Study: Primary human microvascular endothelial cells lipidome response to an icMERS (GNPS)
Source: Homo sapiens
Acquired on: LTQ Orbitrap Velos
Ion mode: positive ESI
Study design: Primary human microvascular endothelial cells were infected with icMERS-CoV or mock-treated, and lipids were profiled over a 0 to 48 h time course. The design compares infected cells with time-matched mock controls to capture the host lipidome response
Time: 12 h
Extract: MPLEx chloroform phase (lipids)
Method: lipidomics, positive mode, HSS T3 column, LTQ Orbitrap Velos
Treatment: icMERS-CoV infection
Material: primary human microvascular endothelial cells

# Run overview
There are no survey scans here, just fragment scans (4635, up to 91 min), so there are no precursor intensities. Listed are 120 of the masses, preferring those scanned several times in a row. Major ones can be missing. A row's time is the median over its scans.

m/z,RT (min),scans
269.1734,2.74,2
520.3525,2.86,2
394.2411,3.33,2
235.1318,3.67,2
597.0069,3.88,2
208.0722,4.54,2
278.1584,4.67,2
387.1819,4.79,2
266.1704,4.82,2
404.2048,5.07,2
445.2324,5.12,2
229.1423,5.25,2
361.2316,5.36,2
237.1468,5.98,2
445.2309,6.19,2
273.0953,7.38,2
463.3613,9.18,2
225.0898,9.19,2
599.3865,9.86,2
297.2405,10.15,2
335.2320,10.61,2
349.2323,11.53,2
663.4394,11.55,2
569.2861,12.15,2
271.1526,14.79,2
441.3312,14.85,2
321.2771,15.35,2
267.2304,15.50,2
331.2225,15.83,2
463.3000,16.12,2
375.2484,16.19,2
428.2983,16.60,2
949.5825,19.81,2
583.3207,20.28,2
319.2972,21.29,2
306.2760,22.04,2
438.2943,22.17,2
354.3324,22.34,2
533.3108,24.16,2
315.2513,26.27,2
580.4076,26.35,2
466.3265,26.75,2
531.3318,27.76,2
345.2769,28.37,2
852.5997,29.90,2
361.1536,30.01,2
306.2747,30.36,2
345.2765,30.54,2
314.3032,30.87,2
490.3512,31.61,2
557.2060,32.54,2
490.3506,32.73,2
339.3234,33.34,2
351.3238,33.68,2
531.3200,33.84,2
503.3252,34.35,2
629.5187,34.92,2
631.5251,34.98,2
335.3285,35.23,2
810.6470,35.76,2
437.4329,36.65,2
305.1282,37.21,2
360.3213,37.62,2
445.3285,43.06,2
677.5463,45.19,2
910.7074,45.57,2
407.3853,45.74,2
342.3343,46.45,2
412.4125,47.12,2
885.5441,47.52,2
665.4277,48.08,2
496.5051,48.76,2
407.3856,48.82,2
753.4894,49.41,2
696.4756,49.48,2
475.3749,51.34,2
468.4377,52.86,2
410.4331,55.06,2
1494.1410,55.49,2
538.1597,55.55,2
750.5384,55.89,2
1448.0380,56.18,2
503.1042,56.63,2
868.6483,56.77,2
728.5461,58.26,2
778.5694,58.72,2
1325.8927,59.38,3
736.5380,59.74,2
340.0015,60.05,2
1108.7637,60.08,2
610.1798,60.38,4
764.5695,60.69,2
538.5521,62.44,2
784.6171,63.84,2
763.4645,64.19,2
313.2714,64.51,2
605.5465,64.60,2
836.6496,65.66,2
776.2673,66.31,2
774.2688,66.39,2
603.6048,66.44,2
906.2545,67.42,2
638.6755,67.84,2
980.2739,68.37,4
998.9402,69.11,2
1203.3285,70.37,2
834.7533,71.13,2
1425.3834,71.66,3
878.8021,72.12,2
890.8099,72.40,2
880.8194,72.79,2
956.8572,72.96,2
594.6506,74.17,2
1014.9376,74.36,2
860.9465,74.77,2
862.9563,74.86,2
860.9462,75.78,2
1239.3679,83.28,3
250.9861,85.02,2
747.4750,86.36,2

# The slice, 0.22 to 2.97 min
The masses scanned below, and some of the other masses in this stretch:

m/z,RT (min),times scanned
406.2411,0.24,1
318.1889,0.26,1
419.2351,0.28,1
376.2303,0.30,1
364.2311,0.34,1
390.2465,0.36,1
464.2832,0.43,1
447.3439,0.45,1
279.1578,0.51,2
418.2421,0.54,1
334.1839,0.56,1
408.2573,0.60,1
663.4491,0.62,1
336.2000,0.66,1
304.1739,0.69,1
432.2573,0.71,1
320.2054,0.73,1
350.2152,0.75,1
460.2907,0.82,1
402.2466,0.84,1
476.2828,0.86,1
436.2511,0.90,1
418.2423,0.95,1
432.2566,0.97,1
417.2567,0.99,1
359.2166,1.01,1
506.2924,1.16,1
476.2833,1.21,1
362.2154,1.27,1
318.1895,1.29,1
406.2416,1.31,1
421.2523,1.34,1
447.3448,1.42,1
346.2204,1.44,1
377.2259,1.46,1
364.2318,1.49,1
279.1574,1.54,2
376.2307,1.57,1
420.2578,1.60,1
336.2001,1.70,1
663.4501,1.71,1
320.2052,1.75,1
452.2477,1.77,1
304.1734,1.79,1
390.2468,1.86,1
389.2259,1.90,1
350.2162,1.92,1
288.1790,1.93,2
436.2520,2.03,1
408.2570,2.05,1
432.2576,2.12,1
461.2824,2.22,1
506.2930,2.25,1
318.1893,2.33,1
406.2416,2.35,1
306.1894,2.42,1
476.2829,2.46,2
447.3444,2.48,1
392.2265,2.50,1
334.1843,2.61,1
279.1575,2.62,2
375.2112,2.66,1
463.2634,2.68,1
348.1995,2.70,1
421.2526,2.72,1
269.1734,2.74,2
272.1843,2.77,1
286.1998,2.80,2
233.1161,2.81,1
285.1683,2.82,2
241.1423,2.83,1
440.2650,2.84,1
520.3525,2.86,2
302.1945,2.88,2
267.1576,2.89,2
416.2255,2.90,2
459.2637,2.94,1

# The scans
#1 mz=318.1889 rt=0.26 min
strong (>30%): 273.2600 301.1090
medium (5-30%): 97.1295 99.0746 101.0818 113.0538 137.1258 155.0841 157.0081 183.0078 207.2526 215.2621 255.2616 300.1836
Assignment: Small ions: 155.0841 C12H11+, 101.0818 C3H9N4+.

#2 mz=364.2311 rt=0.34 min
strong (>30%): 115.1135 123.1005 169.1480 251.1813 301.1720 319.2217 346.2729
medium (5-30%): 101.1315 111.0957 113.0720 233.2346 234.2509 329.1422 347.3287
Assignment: Small ions: 101.1315 C7H17+.

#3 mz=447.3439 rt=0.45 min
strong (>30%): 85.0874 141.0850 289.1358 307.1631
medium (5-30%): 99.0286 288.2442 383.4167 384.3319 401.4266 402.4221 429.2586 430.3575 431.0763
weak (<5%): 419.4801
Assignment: Best ion formula, uncertain: C28H47O4+. Much of the strong signal is not assigned to this ion.

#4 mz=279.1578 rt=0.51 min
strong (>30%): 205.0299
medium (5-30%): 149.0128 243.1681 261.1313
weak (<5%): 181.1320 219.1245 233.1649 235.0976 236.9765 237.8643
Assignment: The ion is C16H23O4+. This scan alone may not settle the call. Much of the strong signal is not assigned to this ion.

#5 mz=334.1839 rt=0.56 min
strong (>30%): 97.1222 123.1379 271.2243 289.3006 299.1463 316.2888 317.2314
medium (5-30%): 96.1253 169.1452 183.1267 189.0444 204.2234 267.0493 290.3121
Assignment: Neutral losses: H2O + NH3 to 299.1463.

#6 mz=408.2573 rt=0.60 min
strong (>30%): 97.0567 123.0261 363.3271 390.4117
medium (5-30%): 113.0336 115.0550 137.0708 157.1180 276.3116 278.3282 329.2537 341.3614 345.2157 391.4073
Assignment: Small ions: 137.0708 C7H9N2O+, 113.0336 C4H5N2O2+.

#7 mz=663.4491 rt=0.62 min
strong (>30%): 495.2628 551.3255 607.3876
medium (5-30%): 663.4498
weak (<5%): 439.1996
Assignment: Likely Tris(2,4-di-tert-butylphenyl)phosphate, CC(C)(C)c1ccc(OP(=O)(Oc2ccc(C(C)(C)C)cc2C(C)(C)C)Oc2ccc(C(C)(C)C)cc2C(C)(C)C)c(C(C)(C)C)c1 or a close isomer (C42H63O4P, [M+H]+).
Ranked candidates for C42H63O4P [M+H]+:
  Tris(2,4-di-tert-butylphenyl)phosphate, CC(C)(C)c1ccc(OP(=O)(Oc2ccc(C(C)(C)C)cc2C(C)(C)C)Oc2ccc(C(C)(C)C)cc2C(C)(C)C)c(C(C)(C)C)c1, p=40%
  tris(3,5-ditert-butylphenyl) phosphate, CC(C)(C)c1cc(OP(=O)(Oc2cc(C(C)(C)C)cc(C(C)(C)C)c2)Oc2cc(C(C)(C)C)cc(C(C)(C)C)c2)cc(C(C)(C)C)c1, p=4%
  none of these, p=56%
Peak formulas, by exact mass:
  663.4498 C42H64O4P+ (precursor)
  607.3876 C38H56O4P+ (C4H8 lost)
  551.3255 C34H48O4P+
  495.2628 C30H40O4P+
  439.1996 C26H32O4P+

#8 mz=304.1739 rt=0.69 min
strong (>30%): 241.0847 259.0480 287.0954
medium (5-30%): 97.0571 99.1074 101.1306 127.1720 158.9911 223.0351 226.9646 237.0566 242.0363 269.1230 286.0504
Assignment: Best ion formula, uncertain: C14H26NO6+. This scan alone may not settle the call. Much of the strong signal is not assigned to this ion.

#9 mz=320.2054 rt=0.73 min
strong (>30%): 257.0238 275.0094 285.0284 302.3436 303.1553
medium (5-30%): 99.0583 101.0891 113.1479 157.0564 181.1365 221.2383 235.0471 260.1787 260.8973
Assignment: Unknown.

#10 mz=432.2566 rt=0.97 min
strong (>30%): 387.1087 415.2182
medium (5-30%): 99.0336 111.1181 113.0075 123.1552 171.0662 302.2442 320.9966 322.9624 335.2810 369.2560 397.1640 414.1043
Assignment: Best ion formula, uncertain: C21H38NO8+.

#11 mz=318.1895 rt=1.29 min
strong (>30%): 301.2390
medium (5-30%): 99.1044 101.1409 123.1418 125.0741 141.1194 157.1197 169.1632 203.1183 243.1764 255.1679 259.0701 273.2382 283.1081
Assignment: Best ion formula, uncertain: C15H28NO6+. This scan alone may not settle the call. Much of the strong signal is not assigned to this ion.

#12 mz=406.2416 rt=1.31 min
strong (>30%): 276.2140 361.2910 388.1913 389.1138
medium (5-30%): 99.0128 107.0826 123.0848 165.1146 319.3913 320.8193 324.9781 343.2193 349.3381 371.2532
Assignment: Unknown.

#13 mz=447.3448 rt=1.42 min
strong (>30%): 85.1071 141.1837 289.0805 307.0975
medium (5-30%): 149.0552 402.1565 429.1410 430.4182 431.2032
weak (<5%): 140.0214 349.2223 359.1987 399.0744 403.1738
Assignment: Best ion formula, uncertain: C28H47O4+. This scan alone may not settle the call. Much of the strong signal is not assigned to this ion.

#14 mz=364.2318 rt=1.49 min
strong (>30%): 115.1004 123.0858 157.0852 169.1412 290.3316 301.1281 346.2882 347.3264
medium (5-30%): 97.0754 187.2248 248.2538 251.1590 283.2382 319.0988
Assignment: Small ions: 157.0852 C8H13O3+, 97.0754 C5H9N2+.

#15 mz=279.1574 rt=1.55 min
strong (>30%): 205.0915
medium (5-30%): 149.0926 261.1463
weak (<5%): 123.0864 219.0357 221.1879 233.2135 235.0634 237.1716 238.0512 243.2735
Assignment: Best ion formula, uncertain: C16H23O4+. Much of the strong signal is not assigned to this ion.

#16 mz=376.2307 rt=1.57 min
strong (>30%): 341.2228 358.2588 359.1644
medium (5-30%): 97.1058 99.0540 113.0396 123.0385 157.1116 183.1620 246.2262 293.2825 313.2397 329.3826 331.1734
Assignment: Best ion formula, uncertain: C18H34NO7+. This scan alone may not settle the call.

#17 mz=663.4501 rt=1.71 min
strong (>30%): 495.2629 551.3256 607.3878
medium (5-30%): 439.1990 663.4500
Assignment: Likely Tris(2,4-di-tert-butylphenyl)phosphate, CC(C)(C)c1ccc(OP(=O)(Oc2ccc(C(C)(C)C)cc2C(C)(C)C)Oc2ccc(C(C)(C)C)cc2C(C)(C)C)c(C(C)(C)C)c1 or a close isomer (C42H63O4P, [M+H]+). Likely class: Organic phosphoric acids and derivatives.
Ranked candidates for C42H63O4P [M+H]+:
  Tris(2,4-di-tert-butylphenyl)phosphate, CC(C)(C)c1ccc(OP(=O)(Oc2ccc(C(C)(C)C)cc2C(C)(C)C)Oc2ccc(C(C)(C)C)cc2C(C)(C)C)c(C(C)(C)C)c1, p=40%
  tris(3,5-ditert-butylphenyl) phosphate, CC(C)(C)c1cc(OP(=O)(Oc2cc(C(C)(C)C)cc(C(C)(C)C)c2)Oc2cc(C(C)(C)C)cc(C(C)(C)C)c2)cc(C(C)(C)C)c1, p=4%
  none of these, p=56%
Peak formulas, by exact mass:
  663.4500 C42H64O4P+ (precursor)
  607.3878 C38H56O4P+ (C4H8 lost)
  551.3256 C34H48O4P+
  495.2629 C30H40O4P+

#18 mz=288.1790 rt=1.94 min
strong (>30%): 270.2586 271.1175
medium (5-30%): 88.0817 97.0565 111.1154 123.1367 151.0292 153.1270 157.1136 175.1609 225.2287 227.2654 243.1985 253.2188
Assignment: Best ion formula, uncertain: C14H26NO5+. This scan alone may not settle the call. Much of the strong signal is not assigned to this ion.

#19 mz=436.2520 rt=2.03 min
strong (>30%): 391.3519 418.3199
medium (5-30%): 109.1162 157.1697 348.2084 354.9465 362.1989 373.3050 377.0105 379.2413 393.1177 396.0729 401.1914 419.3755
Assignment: Small ions: 157.1697 C9H21N2+.

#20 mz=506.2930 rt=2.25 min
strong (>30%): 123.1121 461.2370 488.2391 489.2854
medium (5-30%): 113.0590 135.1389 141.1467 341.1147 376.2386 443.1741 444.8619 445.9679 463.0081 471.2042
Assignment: Neutral losses: C2H7N to 461.2370. Small ions: 113.0590 C6H9O2+.

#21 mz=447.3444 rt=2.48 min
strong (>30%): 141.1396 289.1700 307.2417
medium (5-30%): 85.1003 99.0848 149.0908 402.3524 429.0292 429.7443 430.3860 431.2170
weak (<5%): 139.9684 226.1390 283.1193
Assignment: Best ion formula, uncertain: C28H47O4+. This scan alone may not settle the call. Much of the strong signal is not assigned to this ion.

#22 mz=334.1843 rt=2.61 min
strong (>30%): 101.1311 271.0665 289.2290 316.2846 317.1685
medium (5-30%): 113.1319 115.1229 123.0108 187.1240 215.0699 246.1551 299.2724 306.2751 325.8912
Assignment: Small ions: 115.1229 C6H15N2+, 113.1319 C8H17+.

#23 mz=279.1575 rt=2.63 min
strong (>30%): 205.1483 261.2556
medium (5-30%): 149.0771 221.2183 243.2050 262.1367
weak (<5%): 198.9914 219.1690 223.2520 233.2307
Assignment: The ion is C16H23O4+. This scan alone may not settle the call. Much of the strong signal is not assigned to this ion.

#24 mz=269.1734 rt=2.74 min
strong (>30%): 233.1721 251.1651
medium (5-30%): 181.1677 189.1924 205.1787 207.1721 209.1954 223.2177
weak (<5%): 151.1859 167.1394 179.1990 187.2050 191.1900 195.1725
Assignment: The ion is C15H25O4+. This scan alone may not settle the call.

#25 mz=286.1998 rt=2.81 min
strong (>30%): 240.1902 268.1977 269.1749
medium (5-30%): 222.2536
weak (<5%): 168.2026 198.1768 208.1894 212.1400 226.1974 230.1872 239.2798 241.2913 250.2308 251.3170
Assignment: The ion is C15H28NO4+. This scan alone may not settle the call.

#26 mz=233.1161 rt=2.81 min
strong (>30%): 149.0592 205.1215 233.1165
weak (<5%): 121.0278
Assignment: [M+H-H2O]+ of C14H18O4; a weak lead is 5-(4-ethoxyphenyl)-3-methyl-5-oxopentanoic acid, CCOc1ccc(C(=O)CC(C)CC(=O)O)cc1 or something close to it. Likely class: Organooxygen compounds.
Ranked candidates for C14H18O4 [M+H-H2O]+:
  5-(4-ethoxyphenyl)-3-methyl-5-oxopentanoic acid, CCOc1ccc(C(=O)CC(C)CC(=O)O)cc1, p=30%
  none of these, p=70%
Peak formulas, by exact mass:
  233.1165 C14H17O3+ (precursor)
  205.1215 C13H17O2+ (CO lost)
  149.0592 C9H9O2+ (C5H8O lost)

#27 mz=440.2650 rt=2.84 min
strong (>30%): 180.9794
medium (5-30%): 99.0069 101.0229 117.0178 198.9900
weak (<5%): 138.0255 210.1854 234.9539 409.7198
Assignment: Likely Docusate, CCCCC(CC)COC(=O)CC(C(=O)OCC(CC)CCCC)S(=O)(=O)O or a close isomer (C20H38O7S, [M+NH4]+). Likely class: Fatty Acyls.
Ranked candidates for C20H38O7S [M+NH4]+:
  Docusate, CCCCC(CC)COC(=O)CC(C(=O)OCC(CC)CCCC)S(=O)(=O)O, p=41%
  1,4-dioctoxy-1,4-dioxobutane-2-sulfonic acid, CCCCCCCCOC(=O)CC(C(=O)OCCCCCCCC)S(=O)(=O)O, p=8%
  CCCC(C)C(CC)OC(=O)CC(C(=O)OC(CC)C(C)CCC)S(=O)(=O)O, p=6%
  1,4-di(octan-2-yloxy)-1,4-dioxobutane-2-sulfonic acid, CCCCCCC(C)OC(=O)CC(C(=O)OC(C)CCCCCC)S(=O)(=O)O, p=5%
  1,4-di(octan-3-yloxy)-1,4-dioxobutane-2-sulfonic acid, CCCCCC(CC)OC(=O)CC(C(=O)OC(CC)CCCCC)S(=O)(=O)O, p=4%
  none of these, p=36%
Peak formulas, by exact mass:
  198.9900 C4H7O7S+
  180.9794 C4H5O6S+
  117.0178 C4H5O4+
  101.0229 C4H5O3+
  99.0069 C4H3O3+

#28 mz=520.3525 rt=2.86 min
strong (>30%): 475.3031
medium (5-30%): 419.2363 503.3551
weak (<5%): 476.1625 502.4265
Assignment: Best ion formula, uncertain: C30H51NO4P+. This scan alone may not settle the call. Much of the strong signal is not assigned to this ion.

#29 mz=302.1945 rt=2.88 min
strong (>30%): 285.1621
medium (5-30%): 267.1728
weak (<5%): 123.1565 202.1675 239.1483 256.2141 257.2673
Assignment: The ion is C15H28NO5+. This scan alone may not settle the call. Much of the strong signal is not assigned to this ion.

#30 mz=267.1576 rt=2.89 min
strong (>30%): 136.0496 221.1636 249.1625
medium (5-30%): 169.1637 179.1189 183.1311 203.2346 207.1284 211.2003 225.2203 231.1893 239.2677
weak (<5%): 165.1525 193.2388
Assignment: The ion is C15H23O4+. This scan alone may not settle the call. Much of the strong signal is not assigned to this ion.

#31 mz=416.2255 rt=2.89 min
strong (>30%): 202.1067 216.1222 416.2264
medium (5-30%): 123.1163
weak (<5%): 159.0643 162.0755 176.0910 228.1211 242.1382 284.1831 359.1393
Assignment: Best ion formula, uncertain: C20H34NO8+.
Peak formulas, by exact mass:
  416.2264 C20H34NO8+ (precursor)
  216.1222 C10H18NO4+
  202.1067 C9H16NO4+
  176.0910 C7H14NO4+
  123.1163 C9H15+

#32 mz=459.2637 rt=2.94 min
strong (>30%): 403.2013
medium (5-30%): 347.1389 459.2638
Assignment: Best ion formula, uncertain: C27H40O4P+.
Peak formulas, by exact mass:
  459.2638 C27H40O4P+ (precursor)
  403.2013 C23H32O4P+ (C4H8 lost)
  347.1389 C19H24O4P+

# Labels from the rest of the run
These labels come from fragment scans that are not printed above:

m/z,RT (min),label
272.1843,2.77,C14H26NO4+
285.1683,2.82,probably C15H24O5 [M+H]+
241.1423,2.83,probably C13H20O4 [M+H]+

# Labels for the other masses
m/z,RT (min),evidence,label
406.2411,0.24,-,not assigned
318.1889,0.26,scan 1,not assigned
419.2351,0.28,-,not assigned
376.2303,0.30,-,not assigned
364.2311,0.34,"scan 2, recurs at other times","not assigned (perhaps background, or a peak's tail)"
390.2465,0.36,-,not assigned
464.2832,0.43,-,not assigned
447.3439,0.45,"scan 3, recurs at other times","tentatively C28H47O4+ (the spectrum may be mixed) (perhaps background, or a peak's tail)"
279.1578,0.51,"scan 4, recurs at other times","probably C16H23O4+ (the spectrum may be mixed) (perhaps background, or a peak's tail)"
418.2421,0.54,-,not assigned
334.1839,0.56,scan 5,not assigned
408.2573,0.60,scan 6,not assigned
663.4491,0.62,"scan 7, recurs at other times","likely Tris(2,4-di-tert-butylphenyl)phosphate or an isomer, C42H63O4P [M+H]+, usually a lab contaminant (perhaps background, or a peak's tail)"
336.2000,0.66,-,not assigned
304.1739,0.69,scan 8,tentatively C14H26NO6+ (the spectrum may be mixed)
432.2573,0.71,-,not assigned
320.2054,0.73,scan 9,not assigned
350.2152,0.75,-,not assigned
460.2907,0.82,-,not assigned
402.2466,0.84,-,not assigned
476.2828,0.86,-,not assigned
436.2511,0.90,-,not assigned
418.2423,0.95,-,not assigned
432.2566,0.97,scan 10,tentatively C21H38NO8+
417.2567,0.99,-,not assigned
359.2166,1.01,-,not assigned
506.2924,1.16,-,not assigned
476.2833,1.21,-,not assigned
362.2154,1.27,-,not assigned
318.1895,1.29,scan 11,tentatively C15H28NO6+ (the spectrum may be mixed)
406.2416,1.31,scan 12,not assigned
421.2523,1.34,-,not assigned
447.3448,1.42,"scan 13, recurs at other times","tentatively C28H47O4+ (the spectrum may be mixed) (perhaps background, or a peak's tail)"
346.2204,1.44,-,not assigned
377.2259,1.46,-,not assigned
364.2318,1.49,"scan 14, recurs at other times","not assigned (perhaps background, or a peak's tail)"
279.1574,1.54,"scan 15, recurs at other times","tentatively C16H23O4+ (the spectrum may be mixed) (perhaps background, or a peak's tail)"
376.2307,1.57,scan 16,tentatively C18H34NO7+
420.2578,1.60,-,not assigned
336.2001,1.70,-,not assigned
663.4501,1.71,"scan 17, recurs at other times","likely Tris(2,4-di-tert-butylphenyl)phosphate or an isomer, C42H63O4P [M+H]+, usually a lab contaminant (perhaps background, or a peak's tail)"
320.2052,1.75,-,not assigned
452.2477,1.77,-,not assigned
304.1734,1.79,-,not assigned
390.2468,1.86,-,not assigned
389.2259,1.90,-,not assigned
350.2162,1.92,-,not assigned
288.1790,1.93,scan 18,tentatively C14H26NO5+ (the spectrum may be mixed)
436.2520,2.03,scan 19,not assigned
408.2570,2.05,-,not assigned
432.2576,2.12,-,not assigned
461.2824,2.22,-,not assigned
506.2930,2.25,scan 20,not assigned
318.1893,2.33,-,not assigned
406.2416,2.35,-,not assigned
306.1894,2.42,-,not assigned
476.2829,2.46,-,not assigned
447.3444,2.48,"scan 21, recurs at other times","tentatively C28H47O4+ (the spectrum may be mixed) (perhaps background, or a peak's tail)"
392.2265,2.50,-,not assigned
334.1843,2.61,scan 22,not assigned
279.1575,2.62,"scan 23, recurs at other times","probably C16H23O4+ (the spectrum may be mixed) (perhaps background, or a peak's tail)"
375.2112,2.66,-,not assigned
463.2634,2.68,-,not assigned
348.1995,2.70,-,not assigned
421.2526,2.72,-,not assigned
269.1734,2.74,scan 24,probably C15H25O4+
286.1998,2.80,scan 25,probably C15H28NO4+
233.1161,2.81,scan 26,"tentatively 5-(4-ethoxyphenyl)-3-methyl-5-oxopentanoic acid or an isomer, C14H18O4 [M+H-H2O]+"
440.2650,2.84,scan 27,"likely Docusate or an isomer, C20H38O7S [M+NH4]+, usually a lab contaminant"
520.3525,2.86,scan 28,tentatively C30H51NO4P+ (the spectrum may be mixed)
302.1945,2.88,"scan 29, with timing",probably [M+NH4]+ of the molecule that gives 285.1683 (C15H24O5)
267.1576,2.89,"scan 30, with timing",probably [M+H-H2O]+ of the molecule that gives 285.1683 (C15H24O5)
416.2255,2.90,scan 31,tentatively C20H34NO8+
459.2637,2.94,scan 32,tentatively C27H40O4P+

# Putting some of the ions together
- At 2.82 min, 3 masses probably come from one molecule, C15H24O5: 285.1683 [M+H]+, 302.1945 [M+NH4]+ and 267.1576 [M+H-H2O]+.